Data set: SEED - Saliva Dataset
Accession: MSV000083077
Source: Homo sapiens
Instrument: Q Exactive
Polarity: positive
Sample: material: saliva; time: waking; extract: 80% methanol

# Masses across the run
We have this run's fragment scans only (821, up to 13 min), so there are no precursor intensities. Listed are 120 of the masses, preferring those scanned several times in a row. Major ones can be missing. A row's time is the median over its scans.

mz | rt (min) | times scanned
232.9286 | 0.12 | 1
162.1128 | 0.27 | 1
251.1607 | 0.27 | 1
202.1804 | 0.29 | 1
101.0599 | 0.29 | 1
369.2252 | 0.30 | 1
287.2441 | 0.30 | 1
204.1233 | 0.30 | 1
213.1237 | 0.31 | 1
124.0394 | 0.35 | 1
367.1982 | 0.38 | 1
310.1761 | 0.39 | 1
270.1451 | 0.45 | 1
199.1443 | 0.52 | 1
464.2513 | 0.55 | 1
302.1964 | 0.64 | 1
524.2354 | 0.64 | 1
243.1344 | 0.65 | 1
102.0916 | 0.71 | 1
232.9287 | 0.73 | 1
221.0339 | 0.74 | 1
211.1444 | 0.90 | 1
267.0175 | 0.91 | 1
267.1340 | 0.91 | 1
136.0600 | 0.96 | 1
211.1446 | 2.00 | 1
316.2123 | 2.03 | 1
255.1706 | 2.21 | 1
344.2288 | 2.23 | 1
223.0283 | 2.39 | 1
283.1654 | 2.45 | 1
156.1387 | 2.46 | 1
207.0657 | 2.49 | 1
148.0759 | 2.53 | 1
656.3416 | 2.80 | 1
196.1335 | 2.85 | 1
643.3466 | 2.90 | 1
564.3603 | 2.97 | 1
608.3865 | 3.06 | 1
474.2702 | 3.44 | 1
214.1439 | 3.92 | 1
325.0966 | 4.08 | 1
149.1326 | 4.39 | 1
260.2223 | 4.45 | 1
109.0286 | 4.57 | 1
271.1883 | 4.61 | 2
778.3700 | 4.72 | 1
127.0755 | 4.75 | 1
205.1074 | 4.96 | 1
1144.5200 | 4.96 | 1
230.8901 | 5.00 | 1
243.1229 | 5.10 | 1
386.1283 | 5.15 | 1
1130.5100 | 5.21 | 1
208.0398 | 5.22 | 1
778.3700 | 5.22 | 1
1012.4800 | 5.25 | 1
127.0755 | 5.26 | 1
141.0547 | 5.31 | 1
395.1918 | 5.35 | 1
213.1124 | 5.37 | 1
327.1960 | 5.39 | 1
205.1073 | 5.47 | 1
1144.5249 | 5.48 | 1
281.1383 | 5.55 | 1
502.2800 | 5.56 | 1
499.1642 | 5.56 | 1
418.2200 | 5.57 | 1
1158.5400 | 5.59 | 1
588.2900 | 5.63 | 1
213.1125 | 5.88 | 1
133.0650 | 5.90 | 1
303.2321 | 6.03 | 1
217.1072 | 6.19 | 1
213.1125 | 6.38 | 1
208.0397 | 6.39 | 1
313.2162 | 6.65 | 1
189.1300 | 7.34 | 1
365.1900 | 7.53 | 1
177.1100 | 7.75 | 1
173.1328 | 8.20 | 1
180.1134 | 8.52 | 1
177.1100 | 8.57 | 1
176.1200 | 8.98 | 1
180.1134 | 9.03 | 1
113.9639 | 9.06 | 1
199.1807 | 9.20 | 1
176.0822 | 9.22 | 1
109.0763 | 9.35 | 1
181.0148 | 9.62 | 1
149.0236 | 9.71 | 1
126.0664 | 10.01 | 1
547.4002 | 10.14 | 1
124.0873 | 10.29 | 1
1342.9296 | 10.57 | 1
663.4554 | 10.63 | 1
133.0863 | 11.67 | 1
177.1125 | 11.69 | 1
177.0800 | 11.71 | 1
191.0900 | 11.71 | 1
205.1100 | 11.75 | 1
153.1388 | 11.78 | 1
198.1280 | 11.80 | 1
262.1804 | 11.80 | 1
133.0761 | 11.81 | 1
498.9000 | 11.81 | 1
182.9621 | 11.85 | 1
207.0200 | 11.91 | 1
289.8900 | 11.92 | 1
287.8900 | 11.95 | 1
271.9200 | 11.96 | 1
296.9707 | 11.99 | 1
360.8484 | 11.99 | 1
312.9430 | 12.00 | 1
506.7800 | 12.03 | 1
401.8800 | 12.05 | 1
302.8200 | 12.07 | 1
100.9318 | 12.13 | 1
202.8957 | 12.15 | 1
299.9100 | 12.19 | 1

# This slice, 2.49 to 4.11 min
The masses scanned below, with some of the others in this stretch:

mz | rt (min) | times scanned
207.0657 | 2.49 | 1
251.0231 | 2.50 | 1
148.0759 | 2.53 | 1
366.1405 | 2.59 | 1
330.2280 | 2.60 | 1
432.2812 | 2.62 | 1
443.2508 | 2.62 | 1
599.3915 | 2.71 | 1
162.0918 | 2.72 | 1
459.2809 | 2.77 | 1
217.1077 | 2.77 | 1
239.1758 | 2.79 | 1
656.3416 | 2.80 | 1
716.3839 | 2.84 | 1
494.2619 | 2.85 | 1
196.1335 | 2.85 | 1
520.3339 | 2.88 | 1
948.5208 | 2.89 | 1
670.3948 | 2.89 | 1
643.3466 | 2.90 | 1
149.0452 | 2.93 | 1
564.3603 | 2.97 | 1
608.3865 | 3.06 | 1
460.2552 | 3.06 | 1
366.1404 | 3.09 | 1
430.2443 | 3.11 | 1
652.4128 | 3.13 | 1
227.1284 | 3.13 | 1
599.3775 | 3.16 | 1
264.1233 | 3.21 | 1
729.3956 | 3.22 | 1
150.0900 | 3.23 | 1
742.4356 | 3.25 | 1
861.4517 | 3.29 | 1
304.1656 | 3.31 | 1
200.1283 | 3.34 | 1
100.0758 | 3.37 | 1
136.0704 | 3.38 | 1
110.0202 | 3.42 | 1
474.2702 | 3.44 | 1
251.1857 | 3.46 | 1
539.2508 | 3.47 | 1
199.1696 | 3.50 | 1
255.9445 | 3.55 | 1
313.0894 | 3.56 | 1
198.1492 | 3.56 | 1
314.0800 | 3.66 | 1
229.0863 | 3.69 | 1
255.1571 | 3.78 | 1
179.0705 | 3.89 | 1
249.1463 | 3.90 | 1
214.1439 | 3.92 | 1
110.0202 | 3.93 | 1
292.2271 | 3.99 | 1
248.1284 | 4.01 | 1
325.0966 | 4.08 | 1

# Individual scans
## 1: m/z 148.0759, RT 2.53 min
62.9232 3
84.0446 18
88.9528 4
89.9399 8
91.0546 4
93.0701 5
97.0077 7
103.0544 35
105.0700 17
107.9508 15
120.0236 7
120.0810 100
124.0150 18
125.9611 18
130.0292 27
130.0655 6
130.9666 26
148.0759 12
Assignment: [M+H-H2O]+ of C9H11NO2; best candidate, uncertain: Phenylalanine, NC(Cc1ccccc1)C(=O)O. Another ion of the same compound would help confirm this.
Assigned peaks: 84.0446 = C4H6NO+ (loss of C5H4); 93.0701 = C7H9+ (loss of C2HNO); 103.0544 = C8H7+ (loss of CH3NO); 105.0700 = C8H9+ (loss of HNCO); 120.0810 = C8H10N+ (loss of CO); 130.0655 = C9H8N+ (loss of H2O); 148.0759 = precursor

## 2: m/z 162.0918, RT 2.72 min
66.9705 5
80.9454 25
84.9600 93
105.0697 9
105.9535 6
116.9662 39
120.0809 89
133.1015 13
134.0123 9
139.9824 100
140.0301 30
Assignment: Best ion formula, uncertain: C10H12NO+. Much of the strong signal is not assigned to this ion.

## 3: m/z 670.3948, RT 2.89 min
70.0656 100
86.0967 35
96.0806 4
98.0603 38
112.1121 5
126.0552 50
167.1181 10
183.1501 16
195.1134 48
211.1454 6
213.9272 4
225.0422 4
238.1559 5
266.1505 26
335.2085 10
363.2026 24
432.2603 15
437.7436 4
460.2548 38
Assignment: By mass alone: 167.1181 C9H15N2O+, 126.0552 C6H8NO2+, 98.0603 C5H8NO+, 86.0967 C5H12N+, 70.0656 C4H8N+. Commonly read as 86.0967 (leucine or isoleucine immonium), 70.0656 (proline immonium), though other structures fit.

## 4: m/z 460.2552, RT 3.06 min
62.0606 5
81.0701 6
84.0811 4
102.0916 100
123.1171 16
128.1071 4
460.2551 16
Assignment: Precursor ion composition C22H38NO9+; no structure assigned.
Assigned peaks: 81.0701 = C6H9+; 123.1171 = C9H15+; 460.2551 = precursor

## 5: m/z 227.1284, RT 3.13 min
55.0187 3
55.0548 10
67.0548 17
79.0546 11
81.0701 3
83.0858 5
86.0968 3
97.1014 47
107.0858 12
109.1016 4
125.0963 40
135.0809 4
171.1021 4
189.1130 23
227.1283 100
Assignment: The ion is C12H19O4+.
Assigned peaks: 55.0187 = C3H3O+; 55.0548 = C4H7+; 67.0548 = C5H7+; 79.0546 = C6H7+; 81.0701 = C6H9+; 83.0858 = C6H11+; 97.1014 = C7H13+; 107.0858 = C8H11+; 109.1016 = C8H13+; 125.0963 = C8H13O+; 135.0809 = C9H11O+ (loss of C3H8O3); 171.1021 = C9H15O3+ (loss of C3H4O); 189.1130 = C9H17O4+ (loss of C3H2); 227.1283 = precursor

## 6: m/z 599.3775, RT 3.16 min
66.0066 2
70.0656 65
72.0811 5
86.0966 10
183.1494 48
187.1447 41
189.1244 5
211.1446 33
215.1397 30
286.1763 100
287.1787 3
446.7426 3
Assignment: Likely formula C28H50N6O8 ([M+H]+, ion C28H51N6O8+). Likely class: Polypeptides.
Assigned peaks: 70.0656 = C4H8N+; 72.0811 = C4H10N+; 86.0966 = C5H12N+; 183.1494 = C10H19N2O+; 187.1447 = C9H19N2O2+; 189.1244 = C8H17N2O3+; 211.1446 = C11H19N2O2+; 215.1397 = C10H19N2O3+; 286.1763 = C13H24N3O4+

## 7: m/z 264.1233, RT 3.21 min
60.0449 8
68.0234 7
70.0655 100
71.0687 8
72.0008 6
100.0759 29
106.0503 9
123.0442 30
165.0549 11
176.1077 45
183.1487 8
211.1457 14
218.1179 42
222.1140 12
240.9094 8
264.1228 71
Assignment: Best ion formula, uncertain: C14H18NO4+. A better scan would help confirm this.
Assigned peaks: 60.0449 = C2H6NO+; 70.0655 = C4H8N+; 100.0759 = C5H10NO+; 106.0503 = C3H8NO3+; 123.0442 = C7H7O2+; 165.0549 = C9H9O3+ (loss of C5H9NO); 176.1077 = C11H14NO+ (loss of C3H4O3); 218.1179 = C13H16NO2+ (loss of CH2O2); 264.1228 = precursor

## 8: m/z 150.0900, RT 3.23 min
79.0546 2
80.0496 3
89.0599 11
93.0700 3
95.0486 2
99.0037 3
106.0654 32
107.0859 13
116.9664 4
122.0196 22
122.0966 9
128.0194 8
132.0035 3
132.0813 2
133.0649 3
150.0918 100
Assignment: Likely formula C9H11NO ([M+H]+, ion C9H12NO+).
Assigned peaks: 79.0546 = C6H7+ (loss of C3H5NO); 80.0496 = C5H6N+ (loss of C4H6O); 93.0700 = C7H9+ (loss of C2H3NO); 95.0486 = C6H7O+ (loss of C3H5N); 106.0654 = C7H8N+ (loss of C2H4O); 107.0859 = C8H11+ (loss of HNCO); 122.0966 = C8H12N+ (loss of CO); 132.0813 = C9H10N+ (loss of H2O); 133.0649 = C9H9O+ (loss of NH3); 150.0918 = precursor

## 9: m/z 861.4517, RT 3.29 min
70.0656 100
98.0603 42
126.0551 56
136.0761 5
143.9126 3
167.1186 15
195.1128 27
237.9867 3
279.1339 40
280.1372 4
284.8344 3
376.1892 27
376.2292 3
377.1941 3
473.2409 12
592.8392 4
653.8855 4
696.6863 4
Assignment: Likely formula C44H60N8O10 ([M+H]+, ion C44H61N8O10+).
Possible structures for C44H60N8O10 [M+H]+ (probability): O=C(O)C(Cc1ccc(O)cc1)NC(=O)C1CCCN1C(=O)C1CCCN1C(=O)C1CCCN1C(=O)C1CCCN1C(=O)C1CCCN1C(=O)C1CCCN1C(=O)C1CCCN1 (in silico) (0.22); not listed (0.78)
Assigned peaks: 70.0656 = C4H8N+; 98.0603 = C5H8NO+; 126.0551 = C6H8NO2+; 136.0761 = C8H10NO+; 167.1186 = C9H15N2O+; 195.1128 = C10H15N2O2+; 279.1339 = C14H19N2O4+; 376.1892 = C20H22N7O+

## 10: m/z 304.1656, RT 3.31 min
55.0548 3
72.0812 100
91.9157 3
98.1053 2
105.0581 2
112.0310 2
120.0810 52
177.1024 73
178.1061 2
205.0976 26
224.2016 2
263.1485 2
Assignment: Candidate ion formulas, none certain: C16H22N3O3+, score 0.69. Top candidate: [M+H]+ of C16H21N3O3. Assuming C16H22N3O3+: assigned ions: 205.0976 C11H13N2O2+, 177.1024 C10H13N2O+, 120.0810 C8H10N+, 72.0812 C4H10N+. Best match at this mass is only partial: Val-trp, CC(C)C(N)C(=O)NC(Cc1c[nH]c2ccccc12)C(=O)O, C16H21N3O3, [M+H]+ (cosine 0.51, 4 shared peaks).

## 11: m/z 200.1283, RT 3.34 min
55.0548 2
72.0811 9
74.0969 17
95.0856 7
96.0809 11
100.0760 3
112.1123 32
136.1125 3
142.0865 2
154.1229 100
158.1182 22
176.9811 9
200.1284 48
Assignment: Likely formula C10H17NO3 ([M+H]+, ion C10H18NO3+). Likely class: Carboxylic acids and derivatives.
Possible structures for C10H17NO3 [M+H]+ (probability): CC(=O)CC(C)=NC(C(=O)O)C(C)C (in silico) (0.15); not listed (0.85)
Assigned peaks: 72.0811 = C4H10N+; 74.0969 = C4H12N+; 95.0856 = C7H11+; 96.0809 = C6H10N+; 112.1123 = C7H14N+ (loss of C3H4O3); 154.1229 = C9H16NO+ (loss of CH2O2); 158.1182 = C8H16NO2+ (loss of C2H2O); 200.1284 = precursor

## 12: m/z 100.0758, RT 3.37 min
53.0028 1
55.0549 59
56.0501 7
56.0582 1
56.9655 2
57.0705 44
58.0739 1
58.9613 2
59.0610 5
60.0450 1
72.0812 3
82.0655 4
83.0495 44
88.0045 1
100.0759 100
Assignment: The ion is C5H10NO+.
Assigned peaks: 55.0549 = C4H7+ (loss of CH3NO); 56.0501 = C3H6N+ (loss of C2H4O); 57.0705 = C4H9+ (loss of HNCO); 72.0812 = C4H10N+ (loss of CO); 82.0655 = C5H8N+ (loss of H2O); 83.0495 = C5H7O+ (loss of NH3); 100.0759 = precursor

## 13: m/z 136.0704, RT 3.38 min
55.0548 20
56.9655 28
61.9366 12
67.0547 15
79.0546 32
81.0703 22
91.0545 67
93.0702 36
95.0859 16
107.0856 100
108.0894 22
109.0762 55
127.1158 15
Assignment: No confident match or formula.

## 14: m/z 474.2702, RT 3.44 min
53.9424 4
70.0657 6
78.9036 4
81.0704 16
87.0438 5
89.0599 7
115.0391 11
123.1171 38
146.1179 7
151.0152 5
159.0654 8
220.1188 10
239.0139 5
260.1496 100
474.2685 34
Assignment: The ion is C23H40NO9+. Likely class: Carboxylic acids and derivatives.
Assigned peaks: 70.0657 = C4H8N+; 81.0704 = C6H9+; 87.0438 = C4H7O2+; 89.0599 = C4H9O2+; 115.0391 = C5H7O3+; 123.1171 = C9H15+; 146.1179 = C7H16NO2+; 159.0654 = C7H11O4+; 220.1188 = C9H18NO5+; 260.1496 = C12H22NO5+; 474.2685 = precursor

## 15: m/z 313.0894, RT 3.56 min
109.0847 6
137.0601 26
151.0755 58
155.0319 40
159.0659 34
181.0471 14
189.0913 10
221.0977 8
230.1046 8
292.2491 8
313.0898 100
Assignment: Likely formula C12H18O8 ([M+Na]+, ion C12H18NaO8+).
Possible structures for C12H18O8 [M+Na]+ (probability): COC(=O)CCC(=O)OCCOC(=O)CCC(=O)OC (0.19); 2-(2-acetyloxypropanoyloxy)ethyl 2-acetyloxypropanoate, CC(=O)OC(C)C(=O)OCCOC(=O)C(C)OC(C)=O (0.18); 2,3-diacetyloxypropyl 2-acetyloxypropanoate, CC(=O)OCC(COC(=O)C(C)OC(C)=O)OC(C)=O (0.11); 5-[2-(4-carboxybutanoyloxy)ethoxy]-5-oxopentanoic acid, O=C(O)CCCC(=O)OCCOC(=O)CCCC(=O)O (0.07); 2-(3-acetyloxypropanoyloxy)ethyl 3-acetyloxypropanoate, CC(=O)OCCC(=O)OCCOC(=O)CCOC(C)=O (0.04); not listed (0.41)
Assigned peaks: 137.0601 = C8H9O2+; 151.0755 = C9H11O2+; 155.0319 = C5H8NaO4+; 159.0659 = C7H11O4+; 181.0471 = C7H10NaO4+; 313.0898 = precursor

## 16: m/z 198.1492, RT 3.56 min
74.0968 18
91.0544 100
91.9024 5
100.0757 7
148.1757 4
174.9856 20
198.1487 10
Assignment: The ion is C11H20NO2+.
Assigned peaks: 74.0968 = C4H12N+; 91.0544 = C7H7+; 100.0757 = C5H10NO+ (loss of C6H10O); 198.1487 = precursor

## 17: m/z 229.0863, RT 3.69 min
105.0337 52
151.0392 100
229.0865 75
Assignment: The ion is C14H13O3+.
Assigned peaks: 105.0337 = C7H5O+; 151.0392 = C8H7O3+ (loss of C6H6); 229.0865 = precursor

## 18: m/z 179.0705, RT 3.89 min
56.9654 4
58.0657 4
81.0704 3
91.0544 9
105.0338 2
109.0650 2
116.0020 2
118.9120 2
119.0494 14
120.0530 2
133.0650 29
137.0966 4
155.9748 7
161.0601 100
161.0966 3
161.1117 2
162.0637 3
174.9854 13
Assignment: [M+H]+ of C10H10O3; best candidate, uncertain: 4-Methoxycinnamic acid, COc1ccc(C=CC(=O)O)cc1. Likely class: Cinnamic acids and derivatives.
Possible structures for C10H10O3 [M+H]+ (probability): 4-Methoxycinnamic acid, COc1ccc(C=CC(=O)O)cc1 (0.65); not listed (0.35)
Assigned peaks: 91.0544 = C7H7+ (loss of C3H4O3); 119.0494 = C8H7O+ (loss of C2H4O2); 133.0650 = C9H9O+ (loss of CH2O2); 161.0601 = C10H9O2+ (loss of H2O)

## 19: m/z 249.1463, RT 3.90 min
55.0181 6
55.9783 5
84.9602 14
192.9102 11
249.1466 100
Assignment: Best ion formula, uncertain: C13H22NaO3+. Another ion of the same compound would help confirm this.

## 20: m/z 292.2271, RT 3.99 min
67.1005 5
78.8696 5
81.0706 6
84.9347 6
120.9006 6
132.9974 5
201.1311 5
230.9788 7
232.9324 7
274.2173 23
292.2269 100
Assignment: Best ion formula, uncertain: C18H30NO2+.

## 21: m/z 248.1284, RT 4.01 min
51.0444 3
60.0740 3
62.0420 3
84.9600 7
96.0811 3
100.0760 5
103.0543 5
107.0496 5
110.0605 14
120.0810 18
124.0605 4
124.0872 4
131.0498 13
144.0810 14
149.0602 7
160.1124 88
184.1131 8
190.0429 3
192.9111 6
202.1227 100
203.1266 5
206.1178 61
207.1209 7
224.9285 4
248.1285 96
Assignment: Likely formula C14H17NO3 ([M+H]+, ion C14H18NO3+). Likely class: Carboxylic acids and derivatives.
Possible structures for C14H17NO3 [M+H]+ (probability): 2-(4-oxopent-2-en-2-ylamino)-3-phenylpropanoic acid, CC(=O)C=C(C)NC(Cc1ccccc1)C(=O)O (0.44); not listed (0.56)
Assigned peaks: 100.0760 = C5H10NO+; 103.0543 = C8H7+; 107.0496 = C7H7O+; 110.0605 = C6H8NO+; 120.0810 = C8H10N+; 131.0498 = C9H7O+; 144.0810 = C10H10N+; 149.0602 = C9H9O2+ (loss of C5H9NO); 160.1124 = C11H14N+ (loss of C3H4O3); 184.1131 = C13H14N+ (loss of CH2O2 + H2O); 202.1227 = C13H16NO+ (loss of CH2O2); 206.1178 = C12H16NO2+ (loss of C2H2O); 248.1285 = precursor

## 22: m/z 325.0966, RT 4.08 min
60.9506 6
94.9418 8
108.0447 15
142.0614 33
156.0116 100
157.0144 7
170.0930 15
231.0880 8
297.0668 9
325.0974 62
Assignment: Likely formula C13H16N4O4S ([M+H]+, ion C13H17N4O4S+). Likely class: Benzene and substituted derivatives.
Possible structures for C13H16N4O4S [M+H]+ (probability): CCOc1nc(NS(=O)(=O)c2ccc(N)cc2)cc(OC)n1 (in silico) (0.09); CCOc1cc(NS(=O)(=O)c2ccc(N)cc2)nc(OC)n1 (in silico) (0.05); CCOc1cc(OC)nc(NS(=O)(=O)c2ccc(N)cc2)n1 (in silico) (0.03); not listed (0.83)
Assigned peaks: 108.0447 = C6H6NO+; 142.0614 = C5H8N3O2+; 156.0116 = C6H6NO2S+; 170.0930 = C7H12N3O2+; 231.0880 = C11H11N4O2+ (loss of C2H6O2S); 297.0668 = C11H13N4O4S+ (loss of C2H4); 325.0974 = precursor

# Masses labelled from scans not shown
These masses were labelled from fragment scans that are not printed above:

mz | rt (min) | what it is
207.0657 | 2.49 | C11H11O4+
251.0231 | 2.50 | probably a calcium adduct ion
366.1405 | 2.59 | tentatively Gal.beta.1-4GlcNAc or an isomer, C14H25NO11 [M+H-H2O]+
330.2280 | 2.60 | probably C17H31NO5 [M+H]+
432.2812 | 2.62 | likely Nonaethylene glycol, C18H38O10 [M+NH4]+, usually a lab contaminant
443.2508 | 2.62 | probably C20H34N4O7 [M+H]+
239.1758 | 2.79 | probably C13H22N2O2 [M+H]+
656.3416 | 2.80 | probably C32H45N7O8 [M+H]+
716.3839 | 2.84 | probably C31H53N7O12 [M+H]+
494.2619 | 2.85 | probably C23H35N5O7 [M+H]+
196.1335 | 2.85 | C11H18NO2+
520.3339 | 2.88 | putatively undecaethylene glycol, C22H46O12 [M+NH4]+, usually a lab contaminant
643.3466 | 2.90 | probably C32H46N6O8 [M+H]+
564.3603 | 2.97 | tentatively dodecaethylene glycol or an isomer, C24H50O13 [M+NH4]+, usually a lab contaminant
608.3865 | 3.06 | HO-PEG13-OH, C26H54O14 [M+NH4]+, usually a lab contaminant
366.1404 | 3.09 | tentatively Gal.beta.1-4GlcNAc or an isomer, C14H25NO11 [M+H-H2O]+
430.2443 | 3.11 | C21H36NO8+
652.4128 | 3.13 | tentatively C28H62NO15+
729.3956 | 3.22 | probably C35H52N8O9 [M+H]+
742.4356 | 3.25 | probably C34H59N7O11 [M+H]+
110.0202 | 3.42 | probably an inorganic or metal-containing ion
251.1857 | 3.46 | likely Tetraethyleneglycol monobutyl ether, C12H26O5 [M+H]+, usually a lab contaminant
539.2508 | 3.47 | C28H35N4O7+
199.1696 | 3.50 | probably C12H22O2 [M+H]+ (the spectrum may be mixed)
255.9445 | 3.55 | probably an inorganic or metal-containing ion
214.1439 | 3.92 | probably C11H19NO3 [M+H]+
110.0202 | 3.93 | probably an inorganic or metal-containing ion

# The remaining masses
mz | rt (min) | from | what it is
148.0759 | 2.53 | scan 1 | tentatively Phenylalanine, C9H11NO2 [M+H-H2O]+
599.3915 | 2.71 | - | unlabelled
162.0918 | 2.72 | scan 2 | tentatively C10H12NO+ (the spectrum may be mixed)
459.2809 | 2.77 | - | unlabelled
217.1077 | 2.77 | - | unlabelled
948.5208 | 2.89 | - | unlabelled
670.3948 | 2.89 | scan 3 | unlabelled
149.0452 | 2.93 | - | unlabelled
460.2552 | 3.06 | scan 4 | C22H38NO9+
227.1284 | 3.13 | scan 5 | C12H19O4+
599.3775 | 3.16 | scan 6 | probably C28H50N6O8 [M+H]+
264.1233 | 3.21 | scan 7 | tentatively C14H18NO4+
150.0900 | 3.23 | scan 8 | probably C9H11NO [M+H]+
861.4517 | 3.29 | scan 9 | probably C44H60N8O10 [M+H]+
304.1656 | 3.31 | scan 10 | unlabelled
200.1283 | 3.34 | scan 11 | probably C10H17NO3 [M+H]+
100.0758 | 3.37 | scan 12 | C5H10NO+
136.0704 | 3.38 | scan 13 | unlabelled
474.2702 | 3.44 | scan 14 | C23H40NO9+
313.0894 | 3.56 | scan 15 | probably C12H18O8 [M+Na]+
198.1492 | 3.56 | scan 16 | C11H20NO2+
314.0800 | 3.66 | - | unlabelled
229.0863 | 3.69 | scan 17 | C14H13O3+
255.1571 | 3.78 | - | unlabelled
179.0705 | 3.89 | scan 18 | tentatively 4-Methoxycinnamic acid, C10H10O3 [M+H]+
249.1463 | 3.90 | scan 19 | tentatively C13H22NaO3+
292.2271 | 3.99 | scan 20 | tentatively C18H30NO2+
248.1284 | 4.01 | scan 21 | probably C14H17NO3 [M+H]+
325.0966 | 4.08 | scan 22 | probably C13H16N4O4S [M+H]+